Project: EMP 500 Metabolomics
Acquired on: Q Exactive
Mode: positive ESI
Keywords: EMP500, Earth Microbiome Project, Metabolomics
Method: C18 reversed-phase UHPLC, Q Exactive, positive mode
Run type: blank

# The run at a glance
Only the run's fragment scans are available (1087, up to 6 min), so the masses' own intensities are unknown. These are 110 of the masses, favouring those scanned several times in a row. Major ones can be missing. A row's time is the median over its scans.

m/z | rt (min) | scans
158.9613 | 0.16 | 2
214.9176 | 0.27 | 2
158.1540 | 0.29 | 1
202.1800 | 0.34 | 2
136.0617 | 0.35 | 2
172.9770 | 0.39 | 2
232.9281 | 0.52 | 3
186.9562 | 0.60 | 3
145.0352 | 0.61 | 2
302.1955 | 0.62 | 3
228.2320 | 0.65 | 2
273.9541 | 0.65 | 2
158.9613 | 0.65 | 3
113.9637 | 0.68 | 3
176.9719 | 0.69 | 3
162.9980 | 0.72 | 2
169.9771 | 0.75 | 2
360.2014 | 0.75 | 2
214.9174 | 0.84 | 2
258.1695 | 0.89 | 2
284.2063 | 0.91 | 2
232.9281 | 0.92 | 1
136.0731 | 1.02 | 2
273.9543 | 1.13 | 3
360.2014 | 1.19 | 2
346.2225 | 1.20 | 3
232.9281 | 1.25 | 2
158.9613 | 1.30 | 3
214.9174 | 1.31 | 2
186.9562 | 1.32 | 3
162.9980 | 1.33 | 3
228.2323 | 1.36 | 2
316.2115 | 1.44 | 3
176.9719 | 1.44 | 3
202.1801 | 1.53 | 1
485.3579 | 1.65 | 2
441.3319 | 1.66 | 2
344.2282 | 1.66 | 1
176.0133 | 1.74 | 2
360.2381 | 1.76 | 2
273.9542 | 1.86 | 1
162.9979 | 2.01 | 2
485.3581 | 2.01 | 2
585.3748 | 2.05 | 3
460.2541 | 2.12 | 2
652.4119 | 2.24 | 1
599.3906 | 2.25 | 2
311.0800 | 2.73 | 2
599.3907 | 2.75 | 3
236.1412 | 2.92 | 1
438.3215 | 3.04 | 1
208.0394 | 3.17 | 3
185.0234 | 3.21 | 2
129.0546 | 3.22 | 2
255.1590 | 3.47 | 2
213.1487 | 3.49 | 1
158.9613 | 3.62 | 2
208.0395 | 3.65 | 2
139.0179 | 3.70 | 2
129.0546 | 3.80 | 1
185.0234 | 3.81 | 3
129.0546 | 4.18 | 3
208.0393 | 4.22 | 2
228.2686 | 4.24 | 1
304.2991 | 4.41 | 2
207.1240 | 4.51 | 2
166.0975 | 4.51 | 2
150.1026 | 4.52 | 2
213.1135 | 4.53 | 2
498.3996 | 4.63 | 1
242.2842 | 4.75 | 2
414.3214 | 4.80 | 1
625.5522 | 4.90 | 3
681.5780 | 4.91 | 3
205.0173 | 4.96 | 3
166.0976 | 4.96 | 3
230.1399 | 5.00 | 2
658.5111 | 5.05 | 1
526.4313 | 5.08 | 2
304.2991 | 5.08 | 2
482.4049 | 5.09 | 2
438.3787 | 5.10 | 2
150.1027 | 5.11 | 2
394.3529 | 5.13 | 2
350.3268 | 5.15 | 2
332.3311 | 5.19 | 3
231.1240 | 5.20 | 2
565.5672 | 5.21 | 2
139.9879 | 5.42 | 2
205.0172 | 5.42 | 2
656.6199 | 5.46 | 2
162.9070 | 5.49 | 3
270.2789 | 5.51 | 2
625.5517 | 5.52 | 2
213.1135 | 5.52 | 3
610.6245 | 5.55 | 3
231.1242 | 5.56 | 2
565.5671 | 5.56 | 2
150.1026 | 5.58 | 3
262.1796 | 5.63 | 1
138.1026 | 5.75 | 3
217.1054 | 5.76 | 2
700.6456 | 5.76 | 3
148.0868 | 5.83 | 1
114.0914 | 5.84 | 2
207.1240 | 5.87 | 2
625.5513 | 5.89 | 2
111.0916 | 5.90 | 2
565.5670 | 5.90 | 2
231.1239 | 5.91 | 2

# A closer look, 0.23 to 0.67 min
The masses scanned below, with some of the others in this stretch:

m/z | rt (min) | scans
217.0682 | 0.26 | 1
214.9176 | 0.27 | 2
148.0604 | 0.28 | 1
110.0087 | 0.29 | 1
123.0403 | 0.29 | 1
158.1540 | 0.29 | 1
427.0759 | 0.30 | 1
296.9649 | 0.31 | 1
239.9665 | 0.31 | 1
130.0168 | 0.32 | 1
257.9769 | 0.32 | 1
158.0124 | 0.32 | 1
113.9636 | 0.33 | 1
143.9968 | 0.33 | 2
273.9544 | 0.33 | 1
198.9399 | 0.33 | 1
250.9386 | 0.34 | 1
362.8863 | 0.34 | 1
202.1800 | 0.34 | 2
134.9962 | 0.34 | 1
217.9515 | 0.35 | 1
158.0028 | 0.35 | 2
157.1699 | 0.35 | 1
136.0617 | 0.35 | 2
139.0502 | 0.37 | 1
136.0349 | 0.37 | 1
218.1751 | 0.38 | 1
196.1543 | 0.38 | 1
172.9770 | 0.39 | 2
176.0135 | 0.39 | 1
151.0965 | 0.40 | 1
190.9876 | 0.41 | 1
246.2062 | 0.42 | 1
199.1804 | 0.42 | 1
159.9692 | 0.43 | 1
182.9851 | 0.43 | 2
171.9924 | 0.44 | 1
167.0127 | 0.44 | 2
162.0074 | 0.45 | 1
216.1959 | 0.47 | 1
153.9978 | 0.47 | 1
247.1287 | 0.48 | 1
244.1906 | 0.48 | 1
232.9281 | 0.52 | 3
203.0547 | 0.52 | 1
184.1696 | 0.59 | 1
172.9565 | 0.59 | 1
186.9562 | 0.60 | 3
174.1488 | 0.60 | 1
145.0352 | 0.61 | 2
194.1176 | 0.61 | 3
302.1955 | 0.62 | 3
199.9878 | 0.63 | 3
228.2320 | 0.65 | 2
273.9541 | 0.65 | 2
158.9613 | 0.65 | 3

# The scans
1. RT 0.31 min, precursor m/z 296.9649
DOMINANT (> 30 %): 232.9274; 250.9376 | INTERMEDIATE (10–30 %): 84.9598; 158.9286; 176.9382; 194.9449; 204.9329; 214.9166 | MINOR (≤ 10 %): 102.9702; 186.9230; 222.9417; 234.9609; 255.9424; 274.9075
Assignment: Reads as inorganic or metal-containing ion.

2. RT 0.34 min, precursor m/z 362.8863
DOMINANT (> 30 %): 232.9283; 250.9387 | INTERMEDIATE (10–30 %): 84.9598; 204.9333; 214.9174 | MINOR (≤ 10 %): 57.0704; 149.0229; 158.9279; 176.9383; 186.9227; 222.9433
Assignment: Reads as inorganic or metal-containing ion.

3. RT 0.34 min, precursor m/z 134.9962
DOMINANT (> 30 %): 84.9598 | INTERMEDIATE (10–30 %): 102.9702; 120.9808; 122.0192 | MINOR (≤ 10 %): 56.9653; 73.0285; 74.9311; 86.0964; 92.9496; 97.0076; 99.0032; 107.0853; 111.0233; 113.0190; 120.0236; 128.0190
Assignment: Probably not a sample metabolite as such: calcium adduct ion, CaC3H6NONa+.

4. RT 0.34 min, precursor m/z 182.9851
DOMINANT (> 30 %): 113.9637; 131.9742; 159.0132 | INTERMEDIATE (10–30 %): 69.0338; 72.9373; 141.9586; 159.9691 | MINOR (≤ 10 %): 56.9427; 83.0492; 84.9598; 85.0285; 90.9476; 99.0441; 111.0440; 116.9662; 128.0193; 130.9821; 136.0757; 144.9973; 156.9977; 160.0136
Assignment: Probably not a sample metabolite as such: iron adduct ion, FeC5H7N2O2+.

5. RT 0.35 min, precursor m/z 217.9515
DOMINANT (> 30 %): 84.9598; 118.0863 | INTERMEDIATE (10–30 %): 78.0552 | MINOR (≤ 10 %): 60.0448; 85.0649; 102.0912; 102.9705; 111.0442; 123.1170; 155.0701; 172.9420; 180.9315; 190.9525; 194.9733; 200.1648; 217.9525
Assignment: Formula: undetermined. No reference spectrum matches.

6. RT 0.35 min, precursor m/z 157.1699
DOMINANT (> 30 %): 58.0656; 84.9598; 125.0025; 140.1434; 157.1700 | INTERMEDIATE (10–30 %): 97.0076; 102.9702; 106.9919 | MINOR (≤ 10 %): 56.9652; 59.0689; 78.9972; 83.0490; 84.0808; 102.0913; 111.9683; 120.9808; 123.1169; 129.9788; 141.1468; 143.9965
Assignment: Tentatively 4-Amino-2,2,6,6-tetramethylpyridine, CC1(C)CC(N)CC(C)(C)N1 (C9H20N2, [M+H]+).
Chance of each structure for C9H20N2 [M+H]+:
- 4-Amino-2,2,6,6-tetramethylpyridine, CC1(C)CC(N)CC(C)(C)N1, p=0.67
- none of these, p=0.33
Annotated peaks:
- m/z 157.1700 C9H21N2+ (precursor)
- m/z 140.1434 C9H18N+ loss of NH3
- m/z 58.0656 C3H8N+ loss of C6H13N

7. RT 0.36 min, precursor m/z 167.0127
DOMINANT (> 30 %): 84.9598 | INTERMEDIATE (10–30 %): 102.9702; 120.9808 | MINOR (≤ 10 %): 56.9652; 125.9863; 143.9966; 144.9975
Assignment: Probably not a sample metabolite as such: calcium adduct ion, CaC5H7N2O2+.

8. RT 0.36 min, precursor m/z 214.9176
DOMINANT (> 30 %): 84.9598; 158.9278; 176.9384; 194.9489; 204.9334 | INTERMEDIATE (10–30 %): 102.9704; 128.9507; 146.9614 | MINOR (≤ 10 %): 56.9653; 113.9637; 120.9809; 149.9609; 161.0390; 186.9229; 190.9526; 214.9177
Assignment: Reads as inorganic or metal-containing ion.

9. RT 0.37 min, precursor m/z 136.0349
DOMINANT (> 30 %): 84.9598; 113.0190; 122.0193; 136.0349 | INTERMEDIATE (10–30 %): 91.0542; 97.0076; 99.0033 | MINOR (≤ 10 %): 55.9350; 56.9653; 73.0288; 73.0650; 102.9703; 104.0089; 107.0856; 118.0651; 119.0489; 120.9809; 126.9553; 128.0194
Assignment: By mass alone: 91.0542 C7H7+. Possible markers: 91.0542 (benzyl or tropylium). Formula: undetermined. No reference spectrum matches.

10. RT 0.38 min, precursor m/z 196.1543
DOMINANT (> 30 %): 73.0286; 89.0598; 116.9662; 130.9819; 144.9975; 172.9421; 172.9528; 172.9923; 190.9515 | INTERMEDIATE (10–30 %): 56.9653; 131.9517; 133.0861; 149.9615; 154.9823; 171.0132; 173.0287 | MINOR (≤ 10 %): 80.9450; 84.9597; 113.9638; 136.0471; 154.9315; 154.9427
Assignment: Ion formula probably C8H22NO4+. Much of the strong signal is not assigned to this ion.

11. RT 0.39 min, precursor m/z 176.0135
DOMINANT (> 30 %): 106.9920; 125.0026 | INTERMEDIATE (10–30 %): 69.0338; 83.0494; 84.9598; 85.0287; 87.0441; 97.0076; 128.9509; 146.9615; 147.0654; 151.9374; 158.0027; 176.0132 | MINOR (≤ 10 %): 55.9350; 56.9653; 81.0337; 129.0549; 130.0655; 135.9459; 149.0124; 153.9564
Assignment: Reads as inorganic or metal-containing ion. A better scan would help confirm this.

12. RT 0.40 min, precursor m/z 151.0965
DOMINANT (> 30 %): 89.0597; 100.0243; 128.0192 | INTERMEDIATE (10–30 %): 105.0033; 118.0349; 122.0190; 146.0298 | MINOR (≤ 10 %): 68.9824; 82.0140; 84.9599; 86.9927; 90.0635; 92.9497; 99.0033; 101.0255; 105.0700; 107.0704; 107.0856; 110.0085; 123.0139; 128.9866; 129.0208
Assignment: Likely Triethylene glycol, OCCOCCOCCO (C6H14O4, [M+H]+). Much of the strong signal is not assigned to this ion.

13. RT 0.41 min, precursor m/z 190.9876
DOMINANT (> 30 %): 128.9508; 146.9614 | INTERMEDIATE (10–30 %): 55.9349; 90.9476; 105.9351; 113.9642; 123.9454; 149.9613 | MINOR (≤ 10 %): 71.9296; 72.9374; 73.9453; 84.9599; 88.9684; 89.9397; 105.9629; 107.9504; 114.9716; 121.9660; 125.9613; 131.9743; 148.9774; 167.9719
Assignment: Reads as inorganic or metal-containing ion.

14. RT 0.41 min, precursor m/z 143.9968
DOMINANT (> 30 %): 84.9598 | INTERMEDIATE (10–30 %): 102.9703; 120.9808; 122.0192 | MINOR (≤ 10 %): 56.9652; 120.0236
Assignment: Reads as inorganic or metal-containing ion.

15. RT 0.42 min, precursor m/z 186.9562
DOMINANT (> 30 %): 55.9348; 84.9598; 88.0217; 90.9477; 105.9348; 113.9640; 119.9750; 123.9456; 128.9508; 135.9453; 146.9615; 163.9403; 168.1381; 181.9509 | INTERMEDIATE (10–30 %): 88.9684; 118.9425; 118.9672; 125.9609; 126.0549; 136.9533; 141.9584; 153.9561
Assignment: Reads as inorganic or metal-containing ion.

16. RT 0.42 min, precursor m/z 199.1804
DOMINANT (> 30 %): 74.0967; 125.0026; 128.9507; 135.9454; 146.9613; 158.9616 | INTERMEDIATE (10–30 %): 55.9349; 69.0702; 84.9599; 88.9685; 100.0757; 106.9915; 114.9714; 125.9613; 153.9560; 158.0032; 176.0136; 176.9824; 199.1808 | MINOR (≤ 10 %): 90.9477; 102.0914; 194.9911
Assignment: C11H23N2O+; most likely C11H22N2O as [M+H]+. No structure assigned. Much of the strong signal is not assigned to this ion.

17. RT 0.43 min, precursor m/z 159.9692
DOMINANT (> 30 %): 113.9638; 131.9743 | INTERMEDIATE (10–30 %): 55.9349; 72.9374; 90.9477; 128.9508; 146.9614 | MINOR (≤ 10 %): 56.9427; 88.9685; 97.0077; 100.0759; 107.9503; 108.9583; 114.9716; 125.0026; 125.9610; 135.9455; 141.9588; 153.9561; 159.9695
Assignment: Reads as inorganic or metal-containing ion.

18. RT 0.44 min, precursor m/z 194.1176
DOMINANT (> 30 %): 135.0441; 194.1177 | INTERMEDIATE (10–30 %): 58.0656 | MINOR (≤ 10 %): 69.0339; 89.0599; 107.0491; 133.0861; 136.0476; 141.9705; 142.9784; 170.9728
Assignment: Tentatively (4-carboxyphenyl)methyl-trimethylazanium, C[N+](C)(C)Cc1ccc(C(=O)O)cc1 (C11H16NO2, [M]+).
Chance of each structure for C11H16NO2 [M]+:
- (4-carboxyphenyl)methyl-trimethylazanium, C[N+](C)(C)Cc1ccc(C(=O)O)cc1, p=0.57
- (3-carboxyphenyl)methyl-trimethylazanium, C[N+](C)(C)Cc1cccc(C(=O)O)c1, p=0.06
- none of these, p=0.37
Annotated peaks:
- m/z 194.1177 C11H16NO2+ (precursor)
- m/z 135.0441 C8H7O2+ loss of C3H9N
- m/z 107.0491 C7H7O+ loss of C4H9NO
- m/z 58.0656 C3H8N+

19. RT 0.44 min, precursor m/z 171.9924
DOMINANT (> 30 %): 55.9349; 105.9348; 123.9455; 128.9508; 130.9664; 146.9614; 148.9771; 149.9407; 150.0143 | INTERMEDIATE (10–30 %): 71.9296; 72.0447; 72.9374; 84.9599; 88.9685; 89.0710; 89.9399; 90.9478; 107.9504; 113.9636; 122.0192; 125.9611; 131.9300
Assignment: Reads as inorganic or metal-containing ion.

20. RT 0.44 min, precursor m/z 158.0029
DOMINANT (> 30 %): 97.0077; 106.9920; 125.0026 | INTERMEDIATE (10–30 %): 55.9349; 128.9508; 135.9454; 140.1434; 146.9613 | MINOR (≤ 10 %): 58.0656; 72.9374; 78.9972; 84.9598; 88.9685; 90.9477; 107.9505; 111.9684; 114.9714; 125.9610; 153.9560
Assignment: Formula: undetermined. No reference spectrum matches.

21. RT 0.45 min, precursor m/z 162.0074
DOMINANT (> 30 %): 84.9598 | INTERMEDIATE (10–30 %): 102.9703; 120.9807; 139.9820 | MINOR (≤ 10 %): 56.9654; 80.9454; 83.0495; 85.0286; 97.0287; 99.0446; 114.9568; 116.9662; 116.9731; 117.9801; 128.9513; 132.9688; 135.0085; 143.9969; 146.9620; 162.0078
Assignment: Reads as inorganic or metal-containing ion.

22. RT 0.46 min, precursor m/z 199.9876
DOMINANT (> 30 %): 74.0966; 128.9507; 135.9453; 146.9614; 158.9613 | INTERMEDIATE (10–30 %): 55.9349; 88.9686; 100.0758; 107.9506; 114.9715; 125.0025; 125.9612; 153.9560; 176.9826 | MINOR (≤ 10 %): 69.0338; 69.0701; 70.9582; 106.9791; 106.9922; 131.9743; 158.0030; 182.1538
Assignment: Reads as inorganic or metal-containing ion.

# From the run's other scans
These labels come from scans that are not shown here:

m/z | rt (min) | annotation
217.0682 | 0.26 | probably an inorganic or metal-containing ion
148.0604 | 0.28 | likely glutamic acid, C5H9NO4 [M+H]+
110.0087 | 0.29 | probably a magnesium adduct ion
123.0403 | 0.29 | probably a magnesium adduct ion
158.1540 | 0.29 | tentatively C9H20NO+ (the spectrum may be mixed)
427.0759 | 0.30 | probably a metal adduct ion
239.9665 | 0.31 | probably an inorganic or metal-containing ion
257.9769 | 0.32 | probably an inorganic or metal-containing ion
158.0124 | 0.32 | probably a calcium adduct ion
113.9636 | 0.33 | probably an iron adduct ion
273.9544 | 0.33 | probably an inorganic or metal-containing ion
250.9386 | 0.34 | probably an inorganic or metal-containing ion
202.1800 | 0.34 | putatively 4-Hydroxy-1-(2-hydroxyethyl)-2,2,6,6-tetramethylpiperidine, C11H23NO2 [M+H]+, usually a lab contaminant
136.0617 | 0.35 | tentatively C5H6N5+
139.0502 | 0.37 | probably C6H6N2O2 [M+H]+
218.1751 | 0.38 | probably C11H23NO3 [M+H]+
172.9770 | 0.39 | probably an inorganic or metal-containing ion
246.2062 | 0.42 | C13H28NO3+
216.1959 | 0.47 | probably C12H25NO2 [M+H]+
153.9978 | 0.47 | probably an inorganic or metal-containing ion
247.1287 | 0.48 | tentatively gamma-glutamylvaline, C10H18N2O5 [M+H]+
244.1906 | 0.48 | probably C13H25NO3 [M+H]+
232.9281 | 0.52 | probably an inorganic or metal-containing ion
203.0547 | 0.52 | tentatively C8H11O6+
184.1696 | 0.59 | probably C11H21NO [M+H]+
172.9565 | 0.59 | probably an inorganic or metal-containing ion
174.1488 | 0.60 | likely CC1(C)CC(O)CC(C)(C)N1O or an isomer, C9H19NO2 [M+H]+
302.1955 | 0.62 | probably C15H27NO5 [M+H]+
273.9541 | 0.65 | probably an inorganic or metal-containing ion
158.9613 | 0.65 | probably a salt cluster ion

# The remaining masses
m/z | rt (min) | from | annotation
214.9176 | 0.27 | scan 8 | probably an inorganic or metal-containing ion
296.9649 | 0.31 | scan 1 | probably an inorganic or metal-containing ion
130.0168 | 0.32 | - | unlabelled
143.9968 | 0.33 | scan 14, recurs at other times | probably an inorganic or metal-containing ion (perhaps background, or a peak's tail)
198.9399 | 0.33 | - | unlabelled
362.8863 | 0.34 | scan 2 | probably an inorganic or metal-containing ion
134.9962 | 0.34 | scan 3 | probably a calcium adduct ion
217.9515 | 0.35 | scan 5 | unlabelled
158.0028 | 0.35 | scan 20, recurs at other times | unlabelled (perhaps background, or a peak's tail)
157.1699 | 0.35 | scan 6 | tentatively 4-Amino-2,2,6,6-tetramethylpyridine, C9H20N2 [M+H]+, usually a lab contaminant
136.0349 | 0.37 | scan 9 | unlabelled
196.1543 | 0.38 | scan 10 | tentatively C8H22NO4+ (the spectrum may be mixed)
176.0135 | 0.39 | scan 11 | probably an inorganic or metal-containing ion
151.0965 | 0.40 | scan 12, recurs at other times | likely Triethylene glycol, C6H14O4 [M+H]+ (the spectrum may be mixed), usually a lab contaminant (perhaps background, or a peak's tail)
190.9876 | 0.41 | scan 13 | probably an inorganic or metal-containing ion
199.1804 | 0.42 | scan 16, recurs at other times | probably C11H22N2O [M+H]+ (the spectrum may be mixed) (perhaps background, or a peak's tail)
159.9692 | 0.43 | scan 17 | probably an inorganic or metal-containing ion
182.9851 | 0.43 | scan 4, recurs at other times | probably an iron adduct ion (perhaps background, or a peak's tail)
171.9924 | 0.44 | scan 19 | probably an inorganic or metal-containing ion
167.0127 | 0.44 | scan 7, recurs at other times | probably a calcium adduct ion (perhaps background, or a peak's tail)
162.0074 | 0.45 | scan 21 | probably an inorganic or metal-containing ion
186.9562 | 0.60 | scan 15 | probably an inorganic or metal-containing ion
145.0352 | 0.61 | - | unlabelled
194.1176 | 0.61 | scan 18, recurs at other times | tentatively (4-carboxyphenyl)methyl-trimethylazanium, C11H16NO2 [M]+, usually a lab contaminant (perhaps background, or a peak's tail)
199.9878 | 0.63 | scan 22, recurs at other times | probably an inorganic or metal-containing ion (perhaps background, or a peak's tail)
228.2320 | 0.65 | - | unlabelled